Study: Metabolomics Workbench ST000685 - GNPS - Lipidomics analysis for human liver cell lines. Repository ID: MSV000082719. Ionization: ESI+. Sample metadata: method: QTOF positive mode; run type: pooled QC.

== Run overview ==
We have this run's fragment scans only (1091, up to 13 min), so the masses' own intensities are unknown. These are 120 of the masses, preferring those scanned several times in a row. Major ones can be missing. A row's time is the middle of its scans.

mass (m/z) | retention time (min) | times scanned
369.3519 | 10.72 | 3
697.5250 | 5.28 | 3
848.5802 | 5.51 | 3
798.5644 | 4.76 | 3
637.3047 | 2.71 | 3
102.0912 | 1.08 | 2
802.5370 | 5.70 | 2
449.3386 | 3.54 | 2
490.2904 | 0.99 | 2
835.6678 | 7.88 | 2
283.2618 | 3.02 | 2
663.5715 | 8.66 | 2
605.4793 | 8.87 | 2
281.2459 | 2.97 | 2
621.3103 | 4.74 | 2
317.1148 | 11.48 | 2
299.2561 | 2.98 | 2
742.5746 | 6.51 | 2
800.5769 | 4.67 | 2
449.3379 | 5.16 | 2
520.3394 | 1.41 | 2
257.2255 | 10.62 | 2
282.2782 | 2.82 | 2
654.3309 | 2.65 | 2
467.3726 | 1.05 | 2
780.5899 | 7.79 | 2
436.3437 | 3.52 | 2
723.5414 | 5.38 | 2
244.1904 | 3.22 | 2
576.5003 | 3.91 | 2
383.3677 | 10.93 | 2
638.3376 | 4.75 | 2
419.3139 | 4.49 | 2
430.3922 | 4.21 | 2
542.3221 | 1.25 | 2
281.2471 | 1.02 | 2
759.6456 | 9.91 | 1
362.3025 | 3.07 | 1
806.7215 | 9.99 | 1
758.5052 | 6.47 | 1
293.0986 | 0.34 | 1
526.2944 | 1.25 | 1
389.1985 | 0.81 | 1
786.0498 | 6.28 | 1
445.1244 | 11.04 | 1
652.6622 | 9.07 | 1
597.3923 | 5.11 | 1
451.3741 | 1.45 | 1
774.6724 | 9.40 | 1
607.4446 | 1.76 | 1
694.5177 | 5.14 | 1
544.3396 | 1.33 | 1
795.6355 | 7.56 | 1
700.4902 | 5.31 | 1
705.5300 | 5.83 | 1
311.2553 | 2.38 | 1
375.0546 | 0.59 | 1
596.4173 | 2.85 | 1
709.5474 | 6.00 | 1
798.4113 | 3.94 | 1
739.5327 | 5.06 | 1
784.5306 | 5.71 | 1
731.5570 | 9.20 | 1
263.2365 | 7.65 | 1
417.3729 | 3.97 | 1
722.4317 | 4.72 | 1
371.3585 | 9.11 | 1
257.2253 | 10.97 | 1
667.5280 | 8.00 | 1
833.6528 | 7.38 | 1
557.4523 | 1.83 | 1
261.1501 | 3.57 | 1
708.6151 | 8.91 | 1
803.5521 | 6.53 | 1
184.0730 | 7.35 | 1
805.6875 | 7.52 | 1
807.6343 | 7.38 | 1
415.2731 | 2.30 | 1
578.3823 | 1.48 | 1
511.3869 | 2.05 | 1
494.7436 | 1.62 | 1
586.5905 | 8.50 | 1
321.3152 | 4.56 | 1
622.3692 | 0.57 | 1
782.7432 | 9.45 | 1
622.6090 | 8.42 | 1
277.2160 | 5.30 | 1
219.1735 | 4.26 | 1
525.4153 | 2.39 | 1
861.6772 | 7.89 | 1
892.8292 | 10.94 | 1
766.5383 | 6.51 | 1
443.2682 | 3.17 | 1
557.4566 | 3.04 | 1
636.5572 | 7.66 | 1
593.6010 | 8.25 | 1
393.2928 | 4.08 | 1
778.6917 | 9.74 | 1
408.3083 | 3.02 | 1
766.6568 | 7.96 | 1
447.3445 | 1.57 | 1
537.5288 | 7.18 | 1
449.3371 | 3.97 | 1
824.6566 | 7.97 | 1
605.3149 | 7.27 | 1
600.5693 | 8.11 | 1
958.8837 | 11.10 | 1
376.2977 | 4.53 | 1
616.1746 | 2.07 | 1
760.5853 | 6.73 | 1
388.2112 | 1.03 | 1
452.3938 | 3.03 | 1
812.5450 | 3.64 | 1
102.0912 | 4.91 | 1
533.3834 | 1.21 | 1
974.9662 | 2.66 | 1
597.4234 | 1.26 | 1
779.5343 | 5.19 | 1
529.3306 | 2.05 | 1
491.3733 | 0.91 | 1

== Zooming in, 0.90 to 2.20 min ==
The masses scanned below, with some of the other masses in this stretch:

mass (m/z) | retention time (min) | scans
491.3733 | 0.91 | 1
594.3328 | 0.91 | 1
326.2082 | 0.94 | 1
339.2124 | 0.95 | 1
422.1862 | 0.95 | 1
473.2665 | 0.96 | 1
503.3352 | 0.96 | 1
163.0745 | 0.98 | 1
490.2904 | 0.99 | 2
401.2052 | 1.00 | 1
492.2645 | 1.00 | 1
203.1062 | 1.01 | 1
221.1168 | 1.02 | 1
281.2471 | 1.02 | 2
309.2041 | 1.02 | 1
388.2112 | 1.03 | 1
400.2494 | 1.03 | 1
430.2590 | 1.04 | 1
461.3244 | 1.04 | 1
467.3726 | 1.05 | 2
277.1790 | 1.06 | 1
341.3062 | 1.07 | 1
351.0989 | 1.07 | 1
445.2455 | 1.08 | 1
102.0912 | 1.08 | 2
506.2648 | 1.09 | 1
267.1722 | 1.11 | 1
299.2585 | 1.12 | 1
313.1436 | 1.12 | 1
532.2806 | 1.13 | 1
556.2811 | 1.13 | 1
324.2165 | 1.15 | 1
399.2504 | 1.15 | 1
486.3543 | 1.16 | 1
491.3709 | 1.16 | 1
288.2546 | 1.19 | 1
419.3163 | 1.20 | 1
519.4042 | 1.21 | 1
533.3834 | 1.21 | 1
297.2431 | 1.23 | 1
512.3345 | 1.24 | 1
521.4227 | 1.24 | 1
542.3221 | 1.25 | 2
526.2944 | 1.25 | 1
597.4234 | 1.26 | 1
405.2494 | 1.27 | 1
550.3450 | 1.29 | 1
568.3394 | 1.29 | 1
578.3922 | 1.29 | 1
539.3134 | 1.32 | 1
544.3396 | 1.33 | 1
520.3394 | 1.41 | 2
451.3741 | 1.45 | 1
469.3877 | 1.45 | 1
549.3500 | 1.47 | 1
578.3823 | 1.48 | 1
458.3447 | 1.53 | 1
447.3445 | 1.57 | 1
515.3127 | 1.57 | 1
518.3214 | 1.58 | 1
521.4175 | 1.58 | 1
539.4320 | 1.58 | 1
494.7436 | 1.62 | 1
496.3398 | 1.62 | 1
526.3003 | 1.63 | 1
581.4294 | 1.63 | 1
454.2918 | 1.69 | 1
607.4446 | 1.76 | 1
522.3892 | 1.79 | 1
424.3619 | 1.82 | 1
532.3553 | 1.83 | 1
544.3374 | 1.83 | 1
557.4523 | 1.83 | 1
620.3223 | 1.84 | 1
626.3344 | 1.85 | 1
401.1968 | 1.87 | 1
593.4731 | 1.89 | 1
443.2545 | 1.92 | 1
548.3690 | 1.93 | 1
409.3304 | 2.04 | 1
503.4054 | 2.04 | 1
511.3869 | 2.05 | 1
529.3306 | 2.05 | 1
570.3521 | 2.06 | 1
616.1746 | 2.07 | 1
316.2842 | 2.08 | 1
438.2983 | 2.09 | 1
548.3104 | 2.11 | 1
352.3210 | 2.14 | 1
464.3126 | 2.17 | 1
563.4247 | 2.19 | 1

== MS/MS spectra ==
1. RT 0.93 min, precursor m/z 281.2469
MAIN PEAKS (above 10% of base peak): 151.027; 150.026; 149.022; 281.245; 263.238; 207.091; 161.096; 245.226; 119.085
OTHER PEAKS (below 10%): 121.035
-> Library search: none. Formula: undetermined. Mass differences fit 2 H2O to 245.226.

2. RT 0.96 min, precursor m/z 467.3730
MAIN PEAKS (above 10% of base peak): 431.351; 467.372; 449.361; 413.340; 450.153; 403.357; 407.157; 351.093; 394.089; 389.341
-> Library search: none. Formula: undetermined. Mass differences fit H2O to 449.361, 2 H2O to 431.351, 3 H2O to 413.340, CH2O2 + H2O to 403.357.

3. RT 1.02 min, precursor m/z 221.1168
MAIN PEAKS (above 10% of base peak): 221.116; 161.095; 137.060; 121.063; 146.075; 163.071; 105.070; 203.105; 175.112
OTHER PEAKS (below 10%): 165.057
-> The ion is C13H17O3+. (p = 1.00).
Peaks:
- 105.070 C8H9+
- 121.063 C8H9O+
- 137.060 C8H9O2+
- 161.095 C11H13O+
- 175.112 C12H15O+
- 203.105 C13H15O2+
- 221.116 C13H17O3+ (precursor)

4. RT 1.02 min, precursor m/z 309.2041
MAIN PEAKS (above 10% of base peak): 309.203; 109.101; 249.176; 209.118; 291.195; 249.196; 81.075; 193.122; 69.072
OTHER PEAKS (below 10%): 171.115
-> Tentative composition C18H29O4+. This spectrum alone may not be enough to confirm it.

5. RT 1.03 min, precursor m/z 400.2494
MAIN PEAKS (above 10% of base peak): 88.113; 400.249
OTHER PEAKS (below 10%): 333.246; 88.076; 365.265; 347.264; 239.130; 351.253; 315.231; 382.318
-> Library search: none. Candidate ion formulas, none certain: C24H34NO4+, score 0.72; C21H38NO4S+, score 0.11. If right, neutral C24H33NO4, [M+H]+. Under C24H34NO4+: assigned ions: 88.113 C5H14N+, 88.076 C4H10NO+.

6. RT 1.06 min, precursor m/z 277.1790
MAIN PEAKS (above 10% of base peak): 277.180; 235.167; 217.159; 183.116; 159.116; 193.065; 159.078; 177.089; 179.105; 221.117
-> C17H25O3+; most likely C17H24O3 as [M+H]+. No structure assigned. (p = 0.74).
Peaks:
- 159.116 C12H15+
- 179.105 C11H15O2+
- 183.116 C14H15+
- 217.159 C15H21O+
- 221.117 C13H17O3+
- 235.167 C15H23O2+
- 277.180 C17H25O3+ (precursor)

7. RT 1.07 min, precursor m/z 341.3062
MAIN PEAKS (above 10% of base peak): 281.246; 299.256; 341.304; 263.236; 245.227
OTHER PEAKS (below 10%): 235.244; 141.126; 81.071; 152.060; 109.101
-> C21H41O3+; most likely C21H40O3 as [M+H]+. No structure assigned. (p = 0.73).
Peaks:
- 81.071 C6H9+
- 109.101 C8H13+
- 141.126 C9H17O+
- 245.227 C18H29+
- 263.236 C18H31O+
- 281.246 C18H33O2+
- 299.256 C18H35O3+
- 341.304 C21H41O3+ (precursor)

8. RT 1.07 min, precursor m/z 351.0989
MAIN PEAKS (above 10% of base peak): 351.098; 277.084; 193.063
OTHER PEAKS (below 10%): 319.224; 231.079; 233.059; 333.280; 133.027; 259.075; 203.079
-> The ion is C19H20KO4+. Another ion of the same compound would help confirm this.

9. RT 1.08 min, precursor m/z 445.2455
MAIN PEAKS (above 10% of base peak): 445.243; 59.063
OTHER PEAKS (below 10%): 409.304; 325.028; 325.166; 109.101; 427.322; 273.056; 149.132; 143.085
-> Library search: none. Formula: undetermined. Small ions: 149.132 C11H17+, 143.085 C11H11+, 109.101 C8H13+.

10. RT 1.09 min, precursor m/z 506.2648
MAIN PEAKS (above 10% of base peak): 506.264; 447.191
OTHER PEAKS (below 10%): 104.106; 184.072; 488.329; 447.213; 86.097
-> Likely the lipid LPC 14:0 (C22H46NO7P, [M+K]+). (p = 0.90).
Peaks:
- 104.106 C5H14NO+
- 447.191 C19H37KO7P+
- 506.264 C22H46KNO7P+ (precursor)

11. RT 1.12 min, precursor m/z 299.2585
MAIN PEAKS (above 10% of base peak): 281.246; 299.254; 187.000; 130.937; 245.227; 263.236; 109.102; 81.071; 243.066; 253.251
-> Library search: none. Formula: undetermined. Mass differences fit 2 H2O to 263.236, 3 H2O to 245.227. Small ions: 109.102 C8H13+.

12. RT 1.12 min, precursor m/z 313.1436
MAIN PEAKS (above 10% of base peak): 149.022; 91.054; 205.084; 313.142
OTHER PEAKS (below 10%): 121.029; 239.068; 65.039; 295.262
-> [M+H]+ of C19H20O4; probably Benzyl butyl phthalate, CCCCOC(=O)c1ccccc1C(=O)OCc1ccccc1 or a near isomer. (p = 0.81). Likely class: Benzene and substituted derivatives.
Chance of each structure for C19H20O4 [M+H]+:
- Benzyl butyl phthalate, CCCCOC(=O)c1ccccc1C(=O)OCc1ccccc1 (0.45)
- other (0.55)
Peaks:
- 91.054 C7H7+
- 149.022 C8H5O3+
- 313.142 C19H21O4+ (precursor)

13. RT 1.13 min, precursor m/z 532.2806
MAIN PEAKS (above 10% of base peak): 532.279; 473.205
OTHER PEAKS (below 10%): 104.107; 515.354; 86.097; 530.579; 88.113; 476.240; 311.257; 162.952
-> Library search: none. Formula: undetermined. Mass differences fit C3H9N to 473.205. Small ions: 104.107 C5H14NO+. Commonly read as 104.107 (choline), though other structures fit.

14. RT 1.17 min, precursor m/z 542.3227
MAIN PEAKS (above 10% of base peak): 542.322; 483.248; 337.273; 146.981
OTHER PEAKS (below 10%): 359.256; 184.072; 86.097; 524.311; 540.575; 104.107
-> C26H50NNaO7P+; most likely C26H50NO7P as [M+Na]+. No structure assigned. (p = 0.96). Likely class: Glycerophospholipids.
Peaks:
- 146.981 C2H5NaO4P+
- 337.273 C21H37O3+
- 483.248 C23H41NaO7P+
- 542.322 C26H50NNaO7P+ (precursor)

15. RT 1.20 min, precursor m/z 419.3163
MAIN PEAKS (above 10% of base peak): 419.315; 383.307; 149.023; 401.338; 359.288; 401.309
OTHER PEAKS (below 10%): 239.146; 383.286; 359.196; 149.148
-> Tentative composition C26H43O4+.

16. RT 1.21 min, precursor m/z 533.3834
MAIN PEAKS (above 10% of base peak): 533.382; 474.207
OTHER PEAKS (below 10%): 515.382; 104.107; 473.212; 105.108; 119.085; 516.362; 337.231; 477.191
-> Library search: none. Formula: undetermined. Small ions: 119.085 C9H11+, 104.107 C5H14NO+. Commonly read as 104.107 (choline), though other structures fit.

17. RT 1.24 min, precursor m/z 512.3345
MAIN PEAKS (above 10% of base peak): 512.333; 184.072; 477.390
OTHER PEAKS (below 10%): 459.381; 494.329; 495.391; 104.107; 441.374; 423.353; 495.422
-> Tentative composition C24H51NO8P+.

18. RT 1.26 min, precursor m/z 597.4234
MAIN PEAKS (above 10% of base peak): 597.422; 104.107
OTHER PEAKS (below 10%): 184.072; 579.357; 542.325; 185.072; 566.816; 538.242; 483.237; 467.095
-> Tentatively the lipid PC 21:0 (C29H58NO8P, [M+NH4]+). (p = 0.66).
Peaks:
- 104.107 C5H14NO+
- 184.072 C5H15NO4P+
- 597.422 C29H62N2O8P+ (precursor)

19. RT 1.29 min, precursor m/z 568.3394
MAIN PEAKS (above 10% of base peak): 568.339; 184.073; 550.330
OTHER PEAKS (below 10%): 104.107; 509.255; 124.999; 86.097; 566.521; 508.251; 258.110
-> Lipid: LPC 22:6 (C30H50NO7P, [M+H]+).
Peaks:
- 104.107 C5H14NO+
- 124.999 C2H6O4P+
- 184.073 C5H15NO4P+
- 550.330 C30H49NO6P+
- 568.339 C30H51NO7P+ (precursor)

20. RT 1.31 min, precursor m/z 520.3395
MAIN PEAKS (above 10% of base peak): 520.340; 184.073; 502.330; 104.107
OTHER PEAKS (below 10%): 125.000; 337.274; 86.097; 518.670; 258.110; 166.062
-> Fragments are those of a lysophosphatidylcholine. Mass fits LPC 18:2, C26H50NO7P, as [M+H]+.
Peaks:
- 86.097 C5H12N+
- 104.107 C5H14NO+
- 125.000 C2H6O4P+
- 184.073 C5H15NO4P+
- 337.274 C21H37O3+
- 502.330 C26H49NO6P+
- 520.340 C26H51NO7P+ (precursor)

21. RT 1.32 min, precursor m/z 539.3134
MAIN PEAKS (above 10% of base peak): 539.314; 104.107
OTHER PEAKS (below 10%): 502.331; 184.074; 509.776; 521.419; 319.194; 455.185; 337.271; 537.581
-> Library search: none. Formula: undetermined. Small ions: 104.107 C5H14NO+. Commonly read as 104.107 (choline), though other structures fit.

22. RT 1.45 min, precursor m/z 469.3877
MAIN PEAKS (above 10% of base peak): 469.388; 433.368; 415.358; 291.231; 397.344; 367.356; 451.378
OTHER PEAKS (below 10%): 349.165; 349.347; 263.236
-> C28H53O5+; most likely C28H52O5 as [M+H]+. No structure assigned. (p = 0.86).
Peaks:
- 263.236 C18H31O+
- 349.347 C24H45O+
- 367.356 C24H47O2+
- 397.344 C28H45O+
- 415.358 C28H47O2+
- 433.368 C28H49O3+
- 451.378 C28H51O4+
- 469.388 C28H53O5+ (precursor)

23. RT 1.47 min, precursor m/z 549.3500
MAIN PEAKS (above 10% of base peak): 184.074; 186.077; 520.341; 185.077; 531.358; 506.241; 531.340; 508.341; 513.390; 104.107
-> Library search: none. Candidate ion formulas, none certain: C30H49N2O7+, score 0.10. Mass differences fit H2O to 531.340. Small ions: 104.107 C5H14NO+.

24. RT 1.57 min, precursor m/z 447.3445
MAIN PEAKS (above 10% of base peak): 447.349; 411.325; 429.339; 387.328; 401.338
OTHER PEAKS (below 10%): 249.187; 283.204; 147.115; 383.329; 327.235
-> Tentative composition C28H47O4+. (p = 0.52).
Peaks:
- 383.329 C27H43O+
- 387.328 C26H43O2+
- 401.338 C27H45O2+
- 411.325 C28H43O2+
- 429.339 C28H45O3+
- 447.349 C28H47O4+ (precursor)

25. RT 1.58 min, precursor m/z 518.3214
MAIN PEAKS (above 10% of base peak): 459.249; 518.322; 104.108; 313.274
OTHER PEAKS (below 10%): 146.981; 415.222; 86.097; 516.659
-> C24H50NO7P, seen as [M+Na]+: LPC 16:0. Belongs to lysophosphatidylcholine.
Peaks:
- 86.097 C5H12N+
- 104.108 C5H14NO+
- 146.981 C2H5NaO4P+
- 313.274 C19H37O3+
- 459.249 C21H41NaO7P+
- 518.322 C24H50NNaO7P+ (precursor)

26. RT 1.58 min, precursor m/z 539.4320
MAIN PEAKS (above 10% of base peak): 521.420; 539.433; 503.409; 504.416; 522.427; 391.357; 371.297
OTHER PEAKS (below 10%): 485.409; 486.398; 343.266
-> Tentative composition C32H59O6+. (p = 0.77).
Chance of each structure for C32H58O6 [M+H]+:
- 13,20-dioxodotriacontanedioic acid, O=C(O)CCCCCCCCCCCC(=O)CCCCCCC(=O)CCCCCCCCCCCC(=O)O (0.10)
- other (0.90)
Peaks:
- 391.357 C26H47O2+
- 503.409 C32H55O4+
- 504.416 C32H56O4+•
- 521.420 C32H57O5+
- 522.427 C32H58O5+•
- 539.433 C32H59O6+ (precursor)

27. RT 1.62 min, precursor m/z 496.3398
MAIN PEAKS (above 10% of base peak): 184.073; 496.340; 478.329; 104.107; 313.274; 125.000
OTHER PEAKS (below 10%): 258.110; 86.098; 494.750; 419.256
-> Comes out with scan 25, and the two masses fit one molecule, C24H50NO7P, as [M+Na]+ there and [M+H]+ here. LPC 16:0, C24H50NO7P, [M+H]+; lysophosphatidylcholine by its class-specific fragments.
Peaks:
- 104.107 C5H14NO+
- 125.000 C2H6O4P+
- 184.073 C5H15NO4P+
- 313.274 C19H37O3+
- 419.256 C21H40O6P+
- 478.329 C24H49NO6P+
- 496.340 C24H51NO7P+ (precursor)

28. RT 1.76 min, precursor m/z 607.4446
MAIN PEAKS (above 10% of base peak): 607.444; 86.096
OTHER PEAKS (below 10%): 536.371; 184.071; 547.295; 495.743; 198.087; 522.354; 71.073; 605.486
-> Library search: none. Formula: undetermined. Small ions: 86.096 C5H12N+.

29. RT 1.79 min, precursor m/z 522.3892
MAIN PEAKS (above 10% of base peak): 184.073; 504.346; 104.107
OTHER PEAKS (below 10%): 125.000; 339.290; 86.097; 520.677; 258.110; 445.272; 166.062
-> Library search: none. Formula: undetermined. Small ions: 104.107 C5H14NO+, 86.097 C5H12N+. Commonly read as 104.107 (choline), though other structures fit.

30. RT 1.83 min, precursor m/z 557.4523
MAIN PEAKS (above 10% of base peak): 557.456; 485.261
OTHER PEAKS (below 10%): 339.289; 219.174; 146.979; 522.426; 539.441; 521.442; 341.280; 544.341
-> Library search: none. Formula: undetermined. Mass differences fit H2O to 539.441.

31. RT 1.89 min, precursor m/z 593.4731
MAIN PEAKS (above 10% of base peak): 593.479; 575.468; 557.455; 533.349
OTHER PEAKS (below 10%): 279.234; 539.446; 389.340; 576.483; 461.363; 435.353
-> The ion is C36H65O6+. (p = 0.96).
Peaks:
- 389.340 C26H45O2+
- 461.363 C29H49O4+
- 539.446 C36H59O3+
- 557.455 C36H61O4+
- 575.468 C36H63O5+
- 593.479 C36H65O6+ (precursor)

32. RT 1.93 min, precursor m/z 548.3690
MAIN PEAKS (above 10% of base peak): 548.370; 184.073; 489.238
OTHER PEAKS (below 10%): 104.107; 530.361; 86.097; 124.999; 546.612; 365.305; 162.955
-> LPC 20:2, C28H54NO7P, [M+H]+; lysophosphatidylcholine by its class-specific fragments. The chain is known only by its carbons and double bonds.
Peaks:
- 86.097 C5H12N+
- 104.107 C5H14NO+
- 124.999 C2H6O4P+
- 184.073 C5H15NO4P+
- 530.361 C28H53NO6P+
- 548.370 C28H55NO7P+ (precursor)

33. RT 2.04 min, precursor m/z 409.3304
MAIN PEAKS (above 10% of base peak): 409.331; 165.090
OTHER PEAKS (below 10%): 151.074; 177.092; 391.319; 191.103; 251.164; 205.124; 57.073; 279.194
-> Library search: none. Formula: undetermined. Mass differences fit H2O to 391.319.

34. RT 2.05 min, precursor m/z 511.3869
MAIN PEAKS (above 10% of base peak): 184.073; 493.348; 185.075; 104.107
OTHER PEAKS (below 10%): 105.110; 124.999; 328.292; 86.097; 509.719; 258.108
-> C25H56N2O6P+; most likely C25H52NO6P as [M+NH4]+. No structure assigned. (p = 0.75). Likely class: Glycerophospholipids.
Peaks:
- 86.097 C5H12N+
- 104.107 C5H14NO+
- 184.073 C5H15NO4P+

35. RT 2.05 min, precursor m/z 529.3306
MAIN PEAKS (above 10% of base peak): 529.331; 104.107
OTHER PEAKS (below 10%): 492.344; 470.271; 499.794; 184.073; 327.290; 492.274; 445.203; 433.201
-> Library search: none. Formula: undetermined. Small ions: 104.107 C5H14NO+. Commonly read as 104.107 (choline), though other structures fit.

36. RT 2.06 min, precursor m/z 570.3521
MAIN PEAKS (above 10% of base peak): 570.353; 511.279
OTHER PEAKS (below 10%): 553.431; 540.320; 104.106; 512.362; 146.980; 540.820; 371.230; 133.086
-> C28H54NNaO7P+; most likely C28H54NO7P as [M+Na]+. No structure assigned. (p = 0.96). Likely class: Glycerophospholipids.
Peaks:
- 104.106 C5H14NO+
- 146.980 C2H5NaO4P+
- 371.230 C18H37NaO4P+
- 511.279 C25H45NaO7P+
- 570.353 C28H54NNaO7P+ (precursor)

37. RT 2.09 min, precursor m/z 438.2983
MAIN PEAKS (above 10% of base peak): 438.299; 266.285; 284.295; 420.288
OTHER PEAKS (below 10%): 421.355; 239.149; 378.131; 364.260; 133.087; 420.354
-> C21H44NO6P, [M+H]+: LPE O-16:1 or an isomer (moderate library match). Class: ether lysophosphatidylethanolamine.
Peaks:
- 266.285 C18H36N+
- 284.295 C18H38NO+
- 364.260 C18H39NO4P+
- 420.288 C21H43NO5P+
- 438.299 C21H45NO6P+ (precursor)

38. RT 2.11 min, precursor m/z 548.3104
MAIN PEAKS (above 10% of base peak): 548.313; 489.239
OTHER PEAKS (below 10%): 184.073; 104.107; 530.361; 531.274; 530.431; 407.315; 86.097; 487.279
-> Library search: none. Formula: undetermined. Mass differences fit C3H9N to 489.239. Small ions: 104.107 C5H14NO+, 86.097 C5H12N+. Commonly read as 104.107 (choline), though other structures fit.

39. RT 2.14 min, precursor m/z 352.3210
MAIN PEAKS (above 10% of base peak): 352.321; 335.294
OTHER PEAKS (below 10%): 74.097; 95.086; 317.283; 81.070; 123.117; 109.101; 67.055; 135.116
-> The ion is C22H42NO2+. (p = 0.99).
Peaks:
- 67.055 C5H7+
- 74.097 C4H12N+
- 81.070 C6H9+
- 95.086 C7H11+
- 109.101 C8H13+
- 123.117 C9H15+
- 135.116 C10H15+
- 317.283 C22H37O+
- 335.294 C22H39O2+
- 352.321 C22H42NO2+ (precursor)

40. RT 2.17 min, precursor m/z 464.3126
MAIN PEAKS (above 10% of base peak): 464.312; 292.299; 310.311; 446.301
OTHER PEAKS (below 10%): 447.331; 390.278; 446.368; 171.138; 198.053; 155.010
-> [M+H]+ of LPE O-18:2, C23H46NO6P. (p = 0.94).
Peaks:
- 155.010 C3H8O5P+
- 171.138 C10H19O2+
- 198.053 C5H13NO5P+
- 292.299 C20H38N+
- 310.311 C20H40NO+
- 390.278 C20H41NO4P+
- 446.301 C23H45NO5P+
- 464.312 C23H47NO6P+ (precursor)

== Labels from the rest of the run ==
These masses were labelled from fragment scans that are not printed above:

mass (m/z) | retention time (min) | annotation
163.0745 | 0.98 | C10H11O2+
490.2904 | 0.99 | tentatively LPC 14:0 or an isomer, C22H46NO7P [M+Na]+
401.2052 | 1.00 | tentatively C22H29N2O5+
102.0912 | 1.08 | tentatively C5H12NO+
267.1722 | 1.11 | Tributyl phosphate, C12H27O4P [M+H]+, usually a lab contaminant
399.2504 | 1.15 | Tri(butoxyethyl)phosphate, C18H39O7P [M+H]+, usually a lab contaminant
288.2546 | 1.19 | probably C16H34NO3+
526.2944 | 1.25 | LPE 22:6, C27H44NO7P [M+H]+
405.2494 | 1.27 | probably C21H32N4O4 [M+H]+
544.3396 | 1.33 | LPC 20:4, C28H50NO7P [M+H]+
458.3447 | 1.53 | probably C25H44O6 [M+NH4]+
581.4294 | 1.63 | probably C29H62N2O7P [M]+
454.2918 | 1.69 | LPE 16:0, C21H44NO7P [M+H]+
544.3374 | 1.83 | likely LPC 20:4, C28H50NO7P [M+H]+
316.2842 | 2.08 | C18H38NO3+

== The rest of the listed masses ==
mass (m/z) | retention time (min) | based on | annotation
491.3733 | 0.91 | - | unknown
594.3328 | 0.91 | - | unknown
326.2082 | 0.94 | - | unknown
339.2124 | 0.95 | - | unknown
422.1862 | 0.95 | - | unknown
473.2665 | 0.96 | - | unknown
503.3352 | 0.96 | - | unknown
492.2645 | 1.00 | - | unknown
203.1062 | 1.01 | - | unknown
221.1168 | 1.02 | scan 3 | C13H17O3+
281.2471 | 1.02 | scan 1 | unknown
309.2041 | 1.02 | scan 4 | tentatively C18H29O4+
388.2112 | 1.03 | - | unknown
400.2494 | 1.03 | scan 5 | unknown
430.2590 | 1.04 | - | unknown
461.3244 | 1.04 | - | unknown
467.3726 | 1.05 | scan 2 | unknown
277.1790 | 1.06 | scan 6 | probably C17H24O3 [M+H]+
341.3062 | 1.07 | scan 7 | probably C21H40O3 [M+H]+
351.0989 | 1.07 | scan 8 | probably C19H20KO4+
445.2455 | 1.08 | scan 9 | unknown
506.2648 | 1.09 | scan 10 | likely LPC 14:0, C22H46NO7P [M+K]+
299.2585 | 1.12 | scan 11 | unknown
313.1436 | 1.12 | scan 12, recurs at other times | likely Benzyl butyl phthalate or an isomer, C19H20O4 [M+H]+, usually a lab contaminant (perhaps background, or a peak's tail)
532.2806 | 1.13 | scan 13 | unknown
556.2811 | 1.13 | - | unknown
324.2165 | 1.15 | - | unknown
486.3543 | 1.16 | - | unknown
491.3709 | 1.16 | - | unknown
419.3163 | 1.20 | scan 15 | tentatively C26H43O4+
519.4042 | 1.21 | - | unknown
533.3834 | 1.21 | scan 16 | unknown
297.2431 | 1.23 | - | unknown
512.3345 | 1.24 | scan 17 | tentatively C24H51NO8P+
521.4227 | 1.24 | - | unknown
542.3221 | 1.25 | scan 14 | probably C26H50NO7P [M+Na]+
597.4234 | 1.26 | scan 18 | tentatively PC 21:0, C29H58NO8P [M+NH4]+
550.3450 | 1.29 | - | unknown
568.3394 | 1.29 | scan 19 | LPC 22:6, C30H50NO7P [M+H]+
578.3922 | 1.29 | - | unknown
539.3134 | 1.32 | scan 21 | unknown
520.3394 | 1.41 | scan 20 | LPC 18:2, C26H50NO7P [M+H]+
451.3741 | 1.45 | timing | probably [M+H-H2O]+ of the molecule that gives 469.3877 (C28H52O5)
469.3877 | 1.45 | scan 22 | probably C28H52O5 [M+H]+
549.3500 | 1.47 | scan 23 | unknown
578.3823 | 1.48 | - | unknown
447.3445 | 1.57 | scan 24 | tentatively C28H47O4+
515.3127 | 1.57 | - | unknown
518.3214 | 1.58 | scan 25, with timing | probably [M+Na]+ of the molecule that gives 496.3398 (LPC 16:0)
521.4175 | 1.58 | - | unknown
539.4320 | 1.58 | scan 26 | tentatively C32H59O6+
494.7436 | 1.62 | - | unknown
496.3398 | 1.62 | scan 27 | LPC 16:0, C24H50NO7P [M+H]+
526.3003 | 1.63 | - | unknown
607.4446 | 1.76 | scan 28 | unknown
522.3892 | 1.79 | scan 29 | unknown
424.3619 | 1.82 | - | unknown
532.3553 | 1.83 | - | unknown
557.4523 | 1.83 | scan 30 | unknown
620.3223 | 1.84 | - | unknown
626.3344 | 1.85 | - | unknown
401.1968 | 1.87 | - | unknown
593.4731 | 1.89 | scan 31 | C36H65O6+
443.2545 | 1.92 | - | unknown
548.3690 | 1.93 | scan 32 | LPC 20:2, C28H54NO7P [M+H]+
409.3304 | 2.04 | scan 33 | unknown
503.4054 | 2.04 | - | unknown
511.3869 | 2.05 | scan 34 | probably C25H52NO6P [M+NH4]+
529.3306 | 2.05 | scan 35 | unknown
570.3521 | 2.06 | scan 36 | probably C28H54NO7P [M+Na]+
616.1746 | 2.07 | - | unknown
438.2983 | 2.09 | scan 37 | tentatively LPE O-16:1 or an isomer, C21H44NO6P [M+H]+
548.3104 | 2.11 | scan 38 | unknown
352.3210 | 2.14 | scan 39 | C22H42NO2+
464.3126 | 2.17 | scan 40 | LPE O-18:2, C23H46NO6P [M+H]+
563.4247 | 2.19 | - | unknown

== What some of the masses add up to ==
- At 1.45 min, 2 masses probably come from one molecule, C28H52O5: 469.3877 [M+H]+ and 451.3741 [M+H-H2O]+.
- At 1.62 min, 2 masses probably come from one molecule, LPC 16:0 (C24H50NO7P): 496.3398 [M+H]+ and 518.3214 [M+Na]+.